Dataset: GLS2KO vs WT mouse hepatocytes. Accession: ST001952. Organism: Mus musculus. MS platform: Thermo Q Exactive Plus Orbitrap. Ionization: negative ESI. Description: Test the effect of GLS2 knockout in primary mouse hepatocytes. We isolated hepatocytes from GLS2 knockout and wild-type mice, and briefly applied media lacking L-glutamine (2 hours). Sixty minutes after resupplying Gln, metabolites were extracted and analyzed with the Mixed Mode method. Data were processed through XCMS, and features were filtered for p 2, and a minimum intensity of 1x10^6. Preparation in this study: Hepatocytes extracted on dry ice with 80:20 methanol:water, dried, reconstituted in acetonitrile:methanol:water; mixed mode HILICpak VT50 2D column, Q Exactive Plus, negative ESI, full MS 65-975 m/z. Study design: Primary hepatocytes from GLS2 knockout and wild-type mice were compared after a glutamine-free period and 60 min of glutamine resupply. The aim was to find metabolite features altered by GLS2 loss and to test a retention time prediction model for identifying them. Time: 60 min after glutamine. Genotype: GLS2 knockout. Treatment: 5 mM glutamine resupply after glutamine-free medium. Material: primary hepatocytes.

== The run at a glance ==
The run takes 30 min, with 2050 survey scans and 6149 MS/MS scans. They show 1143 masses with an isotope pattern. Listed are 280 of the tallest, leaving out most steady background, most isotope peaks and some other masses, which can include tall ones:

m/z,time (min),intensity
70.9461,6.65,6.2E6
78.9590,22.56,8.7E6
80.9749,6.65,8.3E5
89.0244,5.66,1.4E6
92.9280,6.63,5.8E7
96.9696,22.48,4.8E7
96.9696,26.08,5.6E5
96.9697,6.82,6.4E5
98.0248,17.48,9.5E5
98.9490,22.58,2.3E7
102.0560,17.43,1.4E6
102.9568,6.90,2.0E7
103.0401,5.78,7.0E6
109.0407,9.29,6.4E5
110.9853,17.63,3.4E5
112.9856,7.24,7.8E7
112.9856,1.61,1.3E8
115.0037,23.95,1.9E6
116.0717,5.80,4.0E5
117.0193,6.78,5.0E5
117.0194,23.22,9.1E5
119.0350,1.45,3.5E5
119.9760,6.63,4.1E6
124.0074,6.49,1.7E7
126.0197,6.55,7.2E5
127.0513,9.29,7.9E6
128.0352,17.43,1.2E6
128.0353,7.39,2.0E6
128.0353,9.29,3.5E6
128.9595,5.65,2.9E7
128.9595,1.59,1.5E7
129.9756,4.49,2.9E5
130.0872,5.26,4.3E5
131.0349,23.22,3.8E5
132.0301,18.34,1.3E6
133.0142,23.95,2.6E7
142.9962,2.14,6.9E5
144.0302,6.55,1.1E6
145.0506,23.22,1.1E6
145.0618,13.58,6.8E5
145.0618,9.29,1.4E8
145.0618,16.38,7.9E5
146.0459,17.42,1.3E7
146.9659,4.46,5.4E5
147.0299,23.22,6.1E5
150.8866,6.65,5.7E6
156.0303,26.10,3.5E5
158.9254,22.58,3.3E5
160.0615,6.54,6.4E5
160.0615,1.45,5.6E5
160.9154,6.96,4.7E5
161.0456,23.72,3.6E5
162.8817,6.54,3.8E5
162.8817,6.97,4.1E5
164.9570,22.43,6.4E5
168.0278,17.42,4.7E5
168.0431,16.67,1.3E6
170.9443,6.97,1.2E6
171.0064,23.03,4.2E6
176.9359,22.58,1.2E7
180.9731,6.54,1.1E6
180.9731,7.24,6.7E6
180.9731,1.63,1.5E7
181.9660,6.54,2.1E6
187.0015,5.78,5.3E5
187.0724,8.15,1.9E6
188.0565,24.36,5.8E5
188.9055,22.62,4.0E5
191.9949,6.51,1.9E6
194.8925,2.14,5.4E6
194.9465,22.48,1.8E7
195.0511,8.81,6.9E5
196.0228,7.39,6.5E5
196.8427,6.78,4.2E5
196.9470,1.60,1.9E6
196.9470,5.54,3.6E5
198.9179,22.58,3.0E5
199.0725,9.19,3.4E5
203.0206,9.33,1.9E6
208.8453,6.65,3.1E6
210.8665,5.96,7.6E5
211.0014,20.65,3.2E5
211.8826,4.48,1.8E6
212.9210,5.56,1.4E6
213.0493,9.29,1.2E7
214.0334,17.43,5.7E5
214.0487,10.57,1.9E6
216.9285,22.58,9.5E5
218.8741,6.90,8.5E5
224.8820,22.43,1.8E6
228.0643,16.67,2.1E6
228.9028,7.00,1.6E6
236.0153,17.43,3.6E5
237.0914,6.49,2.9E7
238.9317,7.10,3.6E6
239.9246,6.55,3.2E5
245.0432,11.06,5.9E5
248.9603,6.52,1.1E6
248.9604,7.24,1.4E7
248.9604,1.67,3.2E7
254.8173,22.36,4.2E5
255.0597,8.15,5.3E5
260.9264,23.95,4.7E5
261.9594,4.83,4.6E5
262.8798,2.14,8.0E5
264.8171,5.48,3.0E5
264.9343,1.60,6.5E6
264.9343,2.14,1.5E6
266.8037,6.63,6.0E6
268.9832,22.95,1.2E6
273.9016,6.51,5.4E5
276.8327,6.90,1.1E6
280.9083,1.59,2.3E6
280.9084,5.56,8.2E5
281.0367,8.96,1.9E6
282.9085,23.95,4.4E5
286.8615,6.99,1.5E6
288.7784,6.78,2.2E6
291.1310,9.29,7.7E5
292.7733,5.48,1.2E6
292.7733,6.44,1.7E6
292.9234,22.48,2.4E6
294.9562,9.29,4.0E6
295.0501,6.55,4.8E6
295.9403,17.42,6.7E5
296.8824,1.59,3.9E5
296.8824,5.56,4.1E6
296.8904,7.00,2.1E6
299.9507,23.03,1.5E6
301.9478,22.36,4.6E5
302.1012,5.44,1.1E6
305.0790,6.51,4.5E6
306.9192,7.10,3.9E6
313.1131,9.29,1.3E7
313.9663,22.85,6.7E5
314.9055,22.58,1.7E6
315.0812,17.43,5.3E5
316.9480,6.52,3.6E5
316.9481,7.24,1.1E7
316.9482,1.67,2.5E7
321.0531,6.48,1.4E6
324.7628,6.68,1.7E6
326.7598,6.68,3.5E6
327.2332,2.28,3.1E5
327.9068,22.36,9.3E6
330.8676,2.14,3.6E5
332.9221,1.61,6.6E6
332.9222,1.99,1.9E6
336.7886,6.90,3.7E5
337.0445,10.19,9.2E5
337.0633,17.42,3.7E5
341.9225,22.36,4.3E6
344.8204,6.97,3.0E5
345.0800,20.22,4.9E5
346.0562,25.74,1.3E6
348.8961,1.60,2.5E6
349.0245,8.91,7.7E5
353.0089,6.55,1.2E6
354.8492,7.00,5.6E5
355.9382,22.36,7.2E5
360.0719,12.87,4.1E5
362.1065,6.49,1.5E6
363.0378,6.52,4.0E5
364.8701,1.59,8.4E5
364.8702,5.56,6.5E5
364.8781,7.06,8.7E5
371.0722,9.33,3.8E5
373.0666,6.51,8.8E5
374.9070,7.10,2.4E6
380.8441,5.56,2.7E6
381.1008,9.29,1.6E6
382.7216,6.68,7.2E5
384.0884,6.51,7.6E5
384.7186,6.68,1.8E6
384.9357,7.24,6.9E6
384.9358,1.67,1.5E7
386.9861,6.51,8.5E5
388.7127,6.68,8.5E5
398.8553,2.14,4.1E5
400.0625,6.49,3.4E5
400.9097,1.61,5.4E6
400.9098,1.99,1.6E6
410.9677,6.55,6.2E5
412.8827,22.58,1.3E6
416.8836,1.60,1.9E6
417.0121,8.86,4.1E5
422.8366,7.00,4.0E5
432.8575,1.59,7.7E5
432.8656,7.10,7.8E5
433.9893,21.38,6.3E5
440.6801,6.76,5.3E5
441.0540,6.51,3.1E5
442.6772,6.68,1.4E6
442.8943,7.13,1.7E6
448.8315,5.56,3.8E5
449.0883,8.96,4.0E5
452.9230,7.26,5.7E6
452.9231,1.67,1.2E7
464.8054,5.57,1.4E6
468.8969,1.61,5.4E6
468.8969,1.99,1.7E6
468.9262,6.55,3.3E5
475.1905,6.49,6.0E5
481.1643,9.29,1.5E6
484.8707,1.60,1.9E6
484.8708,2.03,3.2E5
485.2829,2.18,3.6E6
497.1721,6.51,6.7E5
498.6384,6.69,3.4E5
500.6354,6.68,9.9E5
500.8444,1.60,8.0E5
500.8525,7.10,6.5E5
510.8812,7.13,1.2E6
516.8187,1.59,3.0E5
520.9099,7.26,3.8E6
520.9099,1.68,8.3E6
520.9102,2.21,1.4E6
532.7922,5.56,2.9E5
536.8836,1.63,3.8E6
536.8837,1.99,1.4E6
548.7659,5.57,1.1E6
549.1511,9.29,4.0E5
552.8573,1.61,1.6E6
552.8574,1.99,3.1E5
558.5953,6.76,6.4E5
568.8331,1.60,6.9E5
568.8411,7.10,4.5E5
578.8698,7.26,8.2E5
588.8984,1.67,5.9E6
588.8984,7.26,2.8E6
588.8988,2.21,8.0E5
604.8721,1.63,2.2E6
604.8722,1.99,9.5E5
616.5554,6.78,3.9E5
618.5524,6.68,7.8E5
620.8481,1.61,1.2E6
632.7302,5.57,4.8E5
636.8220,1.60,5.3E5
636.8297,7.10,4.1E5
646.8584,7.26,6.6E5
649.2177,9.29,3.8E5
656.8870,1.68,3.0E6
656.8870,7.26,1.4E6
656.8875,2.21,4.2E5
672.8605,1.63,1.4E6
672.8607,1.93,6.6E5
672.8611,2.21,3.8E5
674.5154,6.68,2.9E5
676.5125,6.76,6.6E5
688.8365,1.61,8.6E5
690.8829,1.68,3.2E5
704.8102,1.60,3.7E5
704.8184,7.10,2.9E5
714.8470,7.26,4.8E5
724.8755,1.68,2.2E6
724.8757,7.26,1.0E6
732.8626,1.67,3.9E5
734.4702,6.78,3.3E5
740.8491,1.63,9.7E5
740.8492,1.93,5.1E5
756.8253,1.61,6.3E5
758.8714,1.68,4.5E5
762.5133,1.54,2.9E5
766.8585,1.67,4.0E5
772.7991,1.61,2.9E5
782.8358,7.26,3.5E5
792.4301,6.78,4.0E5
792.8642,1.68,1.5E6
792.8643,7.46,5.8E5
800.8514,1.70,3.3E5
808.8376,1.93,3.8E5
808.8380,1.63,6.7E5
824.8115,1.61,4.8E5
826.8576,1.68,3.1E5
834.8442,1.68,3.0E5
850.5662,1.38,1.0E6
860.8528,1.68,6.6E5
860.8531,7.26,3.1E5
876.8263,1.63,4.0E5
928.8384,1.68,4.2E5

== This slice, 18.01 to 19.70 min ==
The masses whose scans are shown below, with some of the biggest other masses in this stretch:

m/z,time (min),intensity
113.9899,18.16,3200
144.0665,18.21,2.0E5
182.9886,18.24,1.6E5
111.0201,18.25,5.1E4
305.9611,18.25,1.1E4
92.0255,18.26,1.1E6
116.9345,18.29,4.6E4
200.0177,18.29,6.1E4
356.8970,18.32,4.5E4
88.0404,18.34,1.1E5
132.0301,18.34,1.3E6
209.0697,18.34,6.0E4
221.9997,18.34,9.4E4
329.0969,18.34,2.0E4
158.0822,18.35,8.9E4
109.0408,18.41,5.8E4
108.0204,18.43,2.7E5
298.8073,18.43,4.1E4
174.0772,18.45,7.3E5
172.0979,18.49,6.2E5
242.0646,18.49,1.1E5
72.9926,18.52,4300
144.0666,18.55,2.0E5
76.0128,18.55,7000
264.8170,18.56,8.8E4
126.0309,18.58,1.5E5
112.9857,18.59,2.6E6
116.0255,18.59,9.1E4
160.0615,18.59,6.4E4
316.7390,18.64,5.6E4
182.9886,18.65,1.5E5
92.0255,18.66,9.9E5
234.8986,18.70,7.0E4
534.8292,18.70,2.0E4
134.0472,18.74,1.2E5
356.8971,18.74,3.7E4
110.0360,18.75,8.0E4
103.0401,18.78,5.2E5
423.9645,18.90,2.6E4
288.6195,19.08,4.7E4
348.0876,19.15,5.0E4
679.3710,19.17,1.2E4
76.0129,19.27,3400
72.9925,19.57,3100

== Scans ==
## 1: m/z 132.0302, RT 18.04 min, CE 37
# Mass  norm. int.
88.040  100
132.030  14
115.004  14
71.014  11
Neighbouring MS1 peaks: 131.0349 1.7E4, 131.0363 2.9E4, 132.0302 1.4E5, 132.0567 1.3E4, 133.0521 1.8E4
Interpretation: [M-H]- of C4H7NO4; probably Aspartic acid, NC(CC(=O)O)C(=O)O or a near isomer. (p = 0.88).
Assigned peaks:
- 71.014 C3H3O2- loss of CH3NO2
- 88.040 C3H6NO2- loss of CO2
- 115.004 C4H3O4- loss of NH3
- 132.030 C4H6NO4- (precursor)
Possible structures for C4H7NO4 [M-H]- (probability):
- Aspartic acid, NC(CC(=O)O)C(=O)O 49%
- none of these 51%

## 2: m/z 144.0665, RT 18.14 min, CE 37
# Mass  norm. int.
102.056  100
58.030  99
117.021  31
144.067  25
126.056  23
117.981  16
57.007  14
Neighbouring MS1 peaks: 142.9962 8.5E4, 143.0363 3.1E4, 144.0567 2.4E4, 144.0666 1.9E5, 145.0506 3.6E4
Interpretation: Likely formula C6H11NO3 ([M-H]-, ion C6H10NO3-). (p = 0.98).
Assigned peaks:
- 58.030 C2H4NO- loss of C4H6O2
- 102.056 C4H8NO2- loss of C2H2O
- 126.056 C6H8NO2- loss of H2O
- 144.067 C6H10NO3- (precursor)
Possible structures for C6H11NO3 [M-H]- (probability):
- 4-acetamidobutanoate, CC(=O)NCCCC(=O)O 30%
- 3-acetamidobutanoic acid, CC(=O)NC(C)CC(=O)O 12%
- 2-acetamidobutanoic acid, CCC(NC(C)=O)C(=O)O 6%
- none of these 52%

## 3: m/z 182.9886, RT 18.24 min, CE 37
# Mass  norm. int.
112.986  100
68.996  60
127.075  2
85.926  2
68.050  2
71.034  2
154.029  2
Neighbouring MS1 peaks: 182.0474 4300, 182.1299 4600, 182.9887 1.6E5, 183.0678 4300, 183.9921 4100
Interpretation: Ion formula probably C3HF6O2-. (p = 0.81).
Assigned peaks:
- 68.996 CF3- loss of C2HF3O2
- 112.986 C2F3O2- loss of CHF3

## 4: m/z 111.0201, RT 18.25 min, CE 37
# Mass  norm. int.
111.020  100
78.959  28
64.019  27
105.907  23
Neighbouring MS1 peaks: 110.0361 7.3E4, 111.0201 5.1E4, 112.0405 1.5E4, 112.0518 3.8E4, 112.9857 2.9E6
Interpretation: Ion formula probably C4H3N2O2-.

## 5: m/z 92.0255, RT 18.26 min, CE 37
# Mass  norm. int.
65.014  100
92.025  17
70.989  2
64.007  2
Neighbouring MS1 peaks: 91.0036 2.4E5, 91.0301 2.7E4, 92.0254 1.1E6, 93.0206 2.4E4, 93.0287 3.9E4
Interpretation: Likely formula C4H3N3 ([M-H]-, ion C4H2N3-). (p = 0.94).
Assigned peaks:
- 65.014 C3HN2- loss of HCN
- 92.025 C4H2N3- (precursor)
Possible structures for C4H3N3 [M-H]- (probability):
- 2-(aminomethylidene)propanedinitrile, N#CC(C#N)=CN 42%
- 1H-pyrazole-3-carbonitrile, N#Cc1cc[nH]n1 8%
- 1H-pyrazole-4-carbonitrile, N#Cc1cn[nH]c1 4%
- none of these 46%

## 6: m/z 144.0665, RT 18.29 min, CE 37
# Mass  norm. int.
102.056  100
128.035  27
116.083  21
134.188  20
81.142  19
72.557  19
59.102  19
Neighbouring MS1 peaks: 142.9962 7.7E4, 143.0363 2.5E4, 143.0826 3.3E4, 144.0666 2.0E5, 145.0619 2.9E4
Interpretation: Likely formula C6H11NO3 ([M-H]-, ion C6H10NO3-). (p = 0.89).
Assigned peaks:
- 102.056 C4H8NO2- loss of C2H2O
- 128.035 C5H6NO3- loss of CH4
Possible structures for C6H11NO3 [M-H]- (probability):
- 4-acetamidobutanoate, CC(=O)NCCCC(=O)O 34%
- 2-acetamidobutanoic acid, CCC(NC(C)=O)C(=O)O 14%
- N-acetyl-2-methylalanine, CC(=O)NC(C)(C)C(=O)O 3%
- none of these 49%

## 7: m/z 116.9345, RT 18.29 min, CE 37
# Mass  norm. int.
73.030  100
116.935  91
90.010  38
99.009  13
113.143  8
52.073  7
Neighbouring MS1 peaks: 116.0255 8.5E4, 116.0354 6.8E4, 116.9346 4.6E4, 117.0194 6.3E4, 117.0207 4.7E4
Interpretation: No confident match or formula. The spectrum may be mixed.

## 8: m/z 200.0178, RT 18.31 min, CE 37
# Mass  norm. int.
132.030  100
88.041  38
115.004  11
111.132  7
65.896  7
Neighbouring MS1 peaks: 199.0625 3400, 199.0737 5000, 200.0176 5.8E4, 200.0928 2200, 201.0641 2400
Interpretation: This mass peaks at the same time as that of scan 1, and together they fit one molecule, C4H7NO4, as [M-H]- there and [M-H+HCOONa]- here. Going by this scan only: No confident match or formula.

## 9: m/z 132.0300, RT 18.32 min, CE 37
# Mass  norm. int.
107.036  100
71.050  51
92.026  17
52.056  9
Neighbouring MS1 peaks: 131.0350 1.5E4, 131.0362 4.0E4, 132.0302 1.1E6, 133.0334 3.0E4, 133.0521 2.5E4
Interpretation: Ion formula probably C4H6NO4-. Much of the strong signal is not assigned to this ion.

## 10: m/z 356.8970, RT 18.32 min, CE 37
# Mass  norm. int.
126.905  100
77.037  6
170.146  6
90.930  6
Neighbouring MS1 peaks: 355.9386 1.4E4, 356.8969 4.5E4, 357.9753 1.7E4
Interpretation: Likely inorganic or metal-containing ion. (p = 0.65)

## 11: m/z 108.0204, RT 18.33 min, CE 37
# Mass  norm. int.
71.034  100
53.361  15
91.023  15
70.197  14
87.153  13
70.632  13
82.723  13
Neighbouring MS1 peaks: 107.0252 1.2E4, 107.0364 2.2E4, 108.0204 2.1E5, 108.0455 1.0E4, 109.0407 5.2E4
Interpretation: Ion formula C4H2N3O-; adduct and structure open. A better scan would help confirm this. Much of the strong signal is not assigned to this ion.

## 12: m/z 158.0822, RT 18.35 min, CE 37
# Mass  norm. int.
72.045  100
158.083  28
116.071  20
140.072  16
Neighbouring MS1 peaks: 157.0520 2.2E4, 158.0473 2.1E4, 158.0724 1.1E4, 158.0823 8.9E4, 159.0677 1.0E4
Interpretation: Likely formula C7H13NO3 ([M-H]-, ion C7H12NO3-). (p = 0.98).
Assigned peaks:
- 72.045 C3H6NO- loss of C4H6O2
- 116.071 C5H10NO2- loss of C2H2O
- 140.072 C7H10NO2- loss of H2O
- 158.083 C7H12NO3- (precursor)

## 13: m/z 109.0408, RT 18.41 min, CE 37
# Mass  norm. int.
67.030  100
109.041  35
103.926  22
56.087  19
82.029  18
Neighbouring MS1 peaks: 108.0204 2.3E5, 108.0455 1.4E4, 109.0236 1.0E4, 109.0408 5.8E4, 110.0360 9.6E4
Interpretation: Likely formula C5H6N2O ([M-H]-, ion C5H5N2O-). (p = 0.99).
Assigned peaks:
- 67.030 C3H3N2- loss of C2H2O
- 82.029 C4H4NO- loss of HCN
- 109.041 C5H5N2O- (precursor)
Possible structures for C5H6N2O [M-H]- (probability):
- 1-Acetylimidazole, CC(=O)n1ccnc1 31%
- none of these 69%

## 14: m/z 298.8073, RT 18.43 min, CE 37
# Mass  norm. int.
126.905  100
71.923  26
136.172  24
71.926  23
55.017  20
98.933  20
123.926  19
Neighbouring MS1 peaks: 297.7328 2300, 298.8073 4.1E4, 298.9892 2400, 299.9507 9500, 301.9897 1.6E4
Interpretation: Likely inorganic or metal-containing ion. (p = 0.65)

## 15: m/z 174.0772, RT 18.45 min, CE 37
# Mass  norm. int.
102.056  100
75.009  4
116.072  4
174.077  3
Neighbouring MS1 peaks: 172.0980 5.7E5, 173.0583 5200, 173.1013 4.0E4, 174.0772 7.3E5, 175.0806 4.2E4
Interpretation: Likely formula C7H13NO4 ([M-H]-, ion C7H12NO4-). (p = 0.98).
Assigned peaks:
- 75.009 C2H3O3- loss of C5H9NO
- 102.056 C4H8NO2- loss of C3H4O2
- 174.077 C7H12NO4- (precursor)

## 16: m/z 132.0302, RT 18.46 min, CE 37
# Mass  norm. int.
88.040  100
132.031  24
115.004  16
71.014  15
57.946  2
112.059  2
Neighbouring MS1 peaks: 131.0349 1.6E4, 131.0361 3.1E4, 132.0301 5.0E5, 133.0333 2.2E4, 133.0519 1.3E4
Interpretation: [M-H]- of C4H7NO4; probably Aspartic acid, NC(CC(=O)O)C(=O)O or a near isomer. (p = 0.88).
Assigned peaks:
- 71.014 C3H3O2- loss of CH3NO2
- 88.040 C3H6NO2- loss of CO2
- 115.004 C4H3O4- loss of NH3
- 132.031 C4H6NO4- (precursor)
Possible structures for C4H7NO4 [M-H]- (probability):
- Aspartic acid, NC(CC(=O)O)C(=O)O 49%
- none of these 51%

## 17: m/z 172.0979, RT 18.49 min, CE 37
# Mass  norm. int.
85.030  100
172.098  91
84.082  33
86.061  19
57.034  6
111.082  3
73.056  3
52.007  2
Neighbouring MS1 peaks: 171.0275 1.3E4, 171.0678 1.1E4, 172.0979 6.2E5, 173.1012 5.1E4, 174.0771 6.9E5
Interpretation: Likely formula C8H15NO3 ([M-H]-, ion C8H14NO3-). (p = 0.99).
Assigned peaks:
- 57.034 C3H5O- loss of C5H9NO2
- 84.082 C5H10N- loss of C3H4O3
- 85.030 C4H5O2- loss of C4H9NO
- 86.061 C4H8NO- loss of C4H6O2
- 172.098 C8H14NO3- (precursor)
Possible structures for C8H15NO3 [M-H]- (probability):
- CC(C)(C(=O)O)N1CCOCC1 33%
- none of these 67%

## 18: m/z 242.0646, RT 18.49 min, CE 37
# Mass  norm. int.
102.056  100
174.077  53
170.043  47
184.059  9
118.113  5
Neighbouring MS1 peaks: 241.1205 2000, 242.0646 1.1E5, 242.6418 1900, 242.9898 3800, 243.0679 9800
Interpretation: Likely formula C7H13NO4 ([M-H+HCOONa]-, ion C8H13NNaO6-). (p = 0.92). Likely class: Carboxylic acids and derivatives. This ion alone may not settle the call.
Assigned peaks:
- 102.056 C4H8NO2- loss of C4H5NaO4
- 170.043 C5H9NNaO4- loss of C3H4O2
- 174.077 C7H12NO4- loss of CHNaO2
- 184.059 C6H11NNaO4- loss of C2H2O2

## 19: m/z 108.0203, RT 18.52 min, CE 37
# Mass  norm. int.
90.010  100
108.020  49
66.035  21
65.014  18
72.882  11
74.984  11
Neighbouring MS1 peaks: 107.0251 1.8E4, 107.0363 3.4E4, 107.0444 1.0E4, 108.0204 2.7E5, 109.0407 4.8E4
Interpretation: Likely formula C4H3N3O ([M-H]-, ion C4H2N3O-). (p = 0.98).
Assigned peaks:
- 65.014 C3HN2- loss of HNCO
- 90.010 C4N3- loss of H2O
- 108.020 C4H2N3O- (precursor)
Possible structures for C4H3N3O [M-H]- (probability):
- 2-[amino(hydroxy)methylidene]propanedinitrile, N#CC(C#N)=C(N)O 20%
- N#CCC(C#N)=NO (in silico) 11%
- 2-[(hydroxyamino)methylidene]propanedinitrile, N#CC(C#N)=CNO 7%
- none of these 62%

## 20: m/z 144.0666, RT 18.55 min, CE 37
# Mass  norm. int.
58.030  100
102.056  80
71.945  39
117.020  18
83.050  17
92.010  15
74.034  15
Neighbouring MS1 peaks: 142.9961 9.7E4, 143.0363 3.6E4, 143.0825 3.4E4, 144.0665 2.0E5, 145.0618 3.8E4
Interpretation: Likely formula C6H11NO3 ([M-H]-, ion C6H10NO3-). (p = 0.96).
Assigned peaks:
- 58.030 C2H4NO- loss of C4H6O2
- 83.050 C5H7O- loss of CH3NO2
- 102.056 C4H8NO2- loss of C2H2O
Possible structures for C6H11NO3 [M-H]- (probability):
- 4-acetamidobutanoate, CC(=O)NCCCC(=O)O 30%
- 3-acetamidobutanoic acid, CC(=O)NC(C)CC(=O)O 12%
- 2-acetamidobutanoic acid, CCC(NC(C)=O)C(=O)O 6%
- none of these 52%

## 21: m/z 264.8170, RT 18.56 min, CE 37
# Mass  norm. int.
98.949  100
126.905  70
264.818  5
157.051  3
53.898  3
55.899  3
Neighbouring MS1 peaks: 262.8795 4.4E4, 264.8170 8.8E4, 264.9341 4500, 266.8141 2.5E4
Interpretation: Likely inorganic or metal-containing ion. (p = 0.65)

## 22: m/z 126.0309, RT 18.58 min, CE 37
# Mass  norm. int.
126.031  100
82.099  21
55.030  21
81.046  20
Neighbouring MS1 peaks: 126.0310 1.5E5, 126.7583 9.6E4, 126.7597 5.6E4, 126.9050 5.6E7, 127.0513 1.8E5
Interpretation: Likely formula C4H5N3O2 ([M-H]-, ion C4H4N3O2-).

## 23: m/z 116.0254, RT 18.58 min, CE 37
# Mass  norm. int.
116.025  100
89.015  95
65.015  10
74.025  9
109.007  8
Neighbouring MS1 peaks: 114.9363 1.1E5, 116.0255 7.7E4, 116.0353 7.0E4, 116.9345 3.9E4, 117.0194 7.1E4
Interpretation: Likely formula C6H3N3 ([M-H]-, ion C6H2N3-). (p = 0.98).
Possible structures for C6H3N3 [M-H]- (probability):
- prop-1-ene-1,1,3-tricarbonitrile, N#CCC=C(C#N)C#N 10%
- 1H-pyrrole-3,4-dicarbonitrile, N#Cc1c[nH]cc1C#N 4%
- 1H-pyrrole-2,3-dicarbonitrile, N#Cc1cc[nH]c1C#N 3%
- none of these 83%

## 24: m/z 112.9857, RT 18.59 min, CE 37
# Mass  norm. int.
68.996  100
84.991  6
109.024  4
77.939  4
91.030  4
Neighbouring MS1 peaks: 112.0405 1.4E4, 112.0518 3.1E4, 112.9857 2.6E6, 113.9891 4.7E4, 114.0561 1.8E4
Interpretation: Ion formula probably C2F3O2-. Possibly formed in the source. (p = 0.75).
Assigned peaks:
- 68.996 CF3- loss of CO2
- 84.991 CF3O- loss of CO

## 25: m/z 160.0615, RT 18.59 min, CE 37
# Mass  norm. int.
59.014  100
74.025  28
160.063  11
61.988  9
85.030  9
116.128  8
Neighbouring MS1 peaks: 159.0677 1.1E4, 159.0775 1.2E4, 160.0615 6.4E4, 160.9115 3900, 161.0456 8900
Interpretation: Ion formula C6H10NO4-; adduct and structure open. (p = 1.00).
Assigned peaks:
- 59.014 C2H3O2- loss of C4H7NO2
- 74.025 C2H4NO2- loss of C4H6O2
- 85.030 C4H5O2- loss of C2H5NO2
- 160.063 C6H10NO4- (precursor)

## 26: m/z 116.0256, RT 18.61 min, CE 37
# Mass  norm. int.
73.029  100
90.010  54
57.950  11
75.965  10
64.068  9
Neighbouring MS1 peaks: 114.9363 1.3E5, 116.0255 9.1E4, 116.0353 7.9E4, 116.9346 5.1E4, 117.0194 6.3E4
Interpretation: Ion formula C6H2N3-; adduct and structure open. A better scan would help confirm this. Much of the strong signal is not assigned to this ion. The spectrum may be mixed.

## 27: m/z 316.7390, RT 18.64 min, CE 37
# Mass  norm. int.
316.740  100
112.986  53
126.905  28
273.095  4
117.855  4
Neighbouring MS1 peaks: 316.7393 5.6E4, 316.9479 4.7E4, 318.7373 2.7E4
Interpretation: Likely inorganic or metal-containing ion. (p = 0.65)

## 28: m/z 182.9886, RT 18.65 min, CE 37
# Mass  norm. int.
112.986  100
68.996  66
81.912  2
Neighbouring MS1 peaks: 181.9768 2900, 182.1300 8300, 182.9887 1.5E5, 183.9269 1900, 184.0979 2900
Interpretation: Ion formula probably C3HF6O2-. (p = 0.78).
Assigned peaks:
- 68.996 CF3- loss of C2HF3O2
- 112.986 C2F3O2- loss of CHF3

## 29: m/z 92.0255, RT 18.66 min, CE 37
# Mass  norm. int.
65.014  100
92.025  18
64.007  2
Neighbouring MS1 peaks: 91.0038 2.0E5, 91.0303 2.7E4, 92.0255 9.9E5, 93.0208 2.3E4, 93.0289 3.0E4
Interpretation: Likely formula C4H3N3 ([M-H]-, ion C4H2N3-). (p = 0.99).
Assigned peaks:
- 65.014 C3HN2- loss of HCN
- 92.025 C4H2N3- (precursor)
Possible structures for C4H3N3 [M-H]- (probability):
- 2-(aminomethylidene)propanedinitrile, N#CC(C#N)=CN 29%
- 2-aminobut-2-enedinitrile, N#CC=C(N)C#N 5%
- 1H-pyrazole-4-carbonitrile, N#Cc1cn[nH]c1 4%
- none of these 62%

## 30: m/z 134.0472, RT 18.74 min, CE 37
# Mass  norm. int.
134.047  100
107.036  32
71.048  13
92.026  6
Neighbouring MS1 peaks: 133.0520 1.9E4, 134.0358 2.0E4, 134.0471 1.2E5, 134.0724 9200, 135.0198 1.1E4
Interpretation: Ion formula C5H4N5-; adduct and structure open. (p = 1.00).
Assigned peaks:
- 92.026 C4H2N3- loss of CH2N2
- 107.036 C4H3N4- loss of HCN
- 134.047 C5H4N5- (precursor)

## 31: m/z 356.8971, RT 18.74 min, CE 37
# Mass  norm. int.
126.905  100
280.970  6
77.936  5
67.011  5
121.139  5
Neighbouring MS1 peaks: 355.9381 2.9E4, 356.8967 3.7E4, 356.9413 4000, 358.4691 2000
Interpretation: Likely inorganic or metal-containing ion. (p = 0.65)

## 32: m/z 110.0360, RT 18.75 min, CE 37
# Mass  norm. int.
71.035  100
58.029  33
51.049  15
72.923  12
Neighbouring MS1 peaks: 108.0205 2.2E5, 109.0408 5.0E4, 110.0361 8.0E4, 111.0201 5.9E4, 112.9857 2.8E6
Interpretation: Ion formula probably C4H4N3O-. Much of the strong signal is not assigned to this ion.

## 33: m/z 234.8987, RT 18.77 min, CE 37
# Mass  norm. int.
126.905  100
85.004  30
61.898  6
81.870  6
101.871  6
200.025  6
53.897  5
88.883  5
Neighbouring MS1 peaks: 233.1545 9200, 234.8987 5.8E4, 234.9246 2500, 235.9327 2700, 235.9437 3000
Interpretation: Likely inorganic or metal-containing ion. (p = 0.65)

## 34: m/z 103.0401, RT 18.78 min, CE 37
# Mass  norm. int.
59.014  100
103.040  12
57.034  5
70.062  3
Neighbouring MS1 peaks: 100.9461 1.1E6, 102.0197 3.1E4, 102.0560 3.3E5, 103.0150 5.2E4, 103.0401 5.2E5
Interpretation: Ion formula C4H7O3-; adduct and structure open. (p = 1.00).
Assigned peaks:
- 57.034 C3H5O- loss of CH2O2
- 59.014 C2H3O2- loss of C2H4O
- 103.040 C4H7O3- (precursor)

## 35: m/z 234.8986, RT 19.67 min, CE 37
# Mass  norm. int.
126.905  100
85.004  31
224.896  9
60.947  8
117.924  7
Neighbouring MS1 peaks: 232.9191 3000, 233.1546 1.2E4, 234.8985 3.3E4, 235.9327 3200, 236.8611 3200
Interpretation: Likely inorganic or metal-containing ion. (p = 0.65)

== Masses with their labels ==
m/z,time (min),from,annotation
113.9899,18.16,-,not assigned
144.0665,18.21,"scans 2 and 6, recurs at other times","probably C6H11NO3 [M-H]- (perhaps background, or a peak's tail)"
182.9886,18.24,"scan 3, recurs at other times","tentatively C3HF6O2- (perhaps background, or a peak's tail)"
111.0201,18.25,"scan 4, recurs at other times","tentatively C4H3N2O2- (perhaps background, or a peak's tail)"
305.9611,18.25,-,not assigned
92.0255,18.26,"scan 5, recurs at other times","probably C4H3N3 [M-H]- (perhaps background, or a peak's tail)"
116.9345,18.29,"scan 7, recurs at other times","not assigned (perhaps background, or a peak's tail)"
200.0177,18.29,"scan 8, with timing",probably [M-H+HCOONa]- of the molecule that gives 132.0301 (likely Aspartic acid or an isomer)
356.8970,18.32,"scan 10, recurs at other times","probably an inorganic or metal-containing ion (perhaps background, or a peak's tail)"
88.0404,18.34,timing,probably an in-source fragment of the molecule that gives 132.0301 (likely Aspartic acid or an isomer)
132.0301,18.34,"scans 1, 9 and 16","likely Aspartic acid or an isomer, C4H7NO4 [M-H]-"
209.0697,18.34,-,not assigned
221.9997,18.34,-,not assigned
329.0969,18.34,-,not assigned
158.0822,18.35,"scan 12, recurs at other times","probably C7H13NO3 [M-H]- (perhaps background, or a peak's tail)"
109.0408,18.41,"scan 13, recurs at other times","probably C5H6N2O [M-H]- (perhaps background, or a peak's tail)"
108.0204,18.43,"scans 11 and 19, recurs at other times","probably C4H3N3O [M-H]- (perhaps background, or a peak's tail)"
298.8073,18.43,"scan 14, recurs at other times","probably an inorganic or metal-containing ion (perhaps background, or a peak's tail)"
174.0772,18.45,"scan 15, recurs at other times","probably C7H13NO4 [M-H]- (perhaps background, or a peak's tail)"
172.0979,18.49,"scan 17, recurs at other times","probably C8H15NO3 [M-H]- (perhaps background, or a peak's tail)"
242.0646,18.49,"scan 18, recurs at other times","probably C7H13NO4 [M-H+HCOONa]- (perhaps background, or a peak's tail)"
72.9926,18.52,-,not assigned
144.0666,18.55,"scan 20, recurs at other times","probably C6H11NO3 [M-H]- (perhaps background, or a peak's tail)"
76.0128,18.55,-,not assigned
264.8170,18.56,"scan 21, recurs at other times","probably an inorganic or metal-containing ion (perhaps background, or a peak's tail)"
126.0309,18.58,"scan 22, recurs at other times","probably C4H5N3O2 [M-H]- (perhaps background, or a peak's tail)"
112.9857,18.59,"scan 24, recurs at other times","tentatively C2F3O2- (perhaps background, or a peak's tail)"
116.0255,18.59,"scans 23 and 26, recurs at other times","probably C6H3N3 [M-H]- (perhaps background, or a peak's tail)"
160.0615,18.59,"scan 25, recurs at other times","C6H10NO4- (perhaps background, or a peak's tail)"
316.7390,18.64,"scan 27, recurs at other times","probably an inorganic or metal-containing ion (perhaps background, or a peak's tail)"
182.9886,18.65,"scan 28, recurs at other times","tentatively C3HF6O2- (perhaps background, or a peak's tail)"
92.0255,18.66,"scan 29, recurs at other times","probably C4H3N3 [M-H]- (perhaps background, or a peak's tail)"
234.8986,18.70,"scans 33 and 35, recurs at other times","probably an inorganic or metal-containing ion (perhaps background, or a peak's tail)"
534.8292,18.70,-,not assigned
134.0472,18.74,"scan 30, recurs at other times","C5H4N5- (perhaps background, or a peak's tail)"
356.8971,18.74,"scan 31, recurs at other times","probably an inorganic or metal-containing ion (perhaps background, or a peak's tail)"
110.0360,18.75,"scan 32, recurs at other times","tentatively C4H4N3O- (the spectrum may be mixed) (perhaps background, or a peak's tail)"
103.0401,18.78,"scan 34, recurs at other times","C4H7O3- (perhaps background, or a peak's tail)"
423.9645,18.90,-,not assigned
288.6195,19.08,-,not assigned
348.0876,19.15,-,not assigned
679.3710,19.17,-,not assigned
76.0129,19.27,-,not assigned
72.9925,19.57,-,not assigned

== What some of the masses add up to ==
- At 18.34 min, 3 masses probably come from one molecule, likely Aspartic acid or an isomer (C4H7NO4): 132.0301 [M-H]-, 200.0177 [M-H+HCOONa]- and 88.0404 fragment.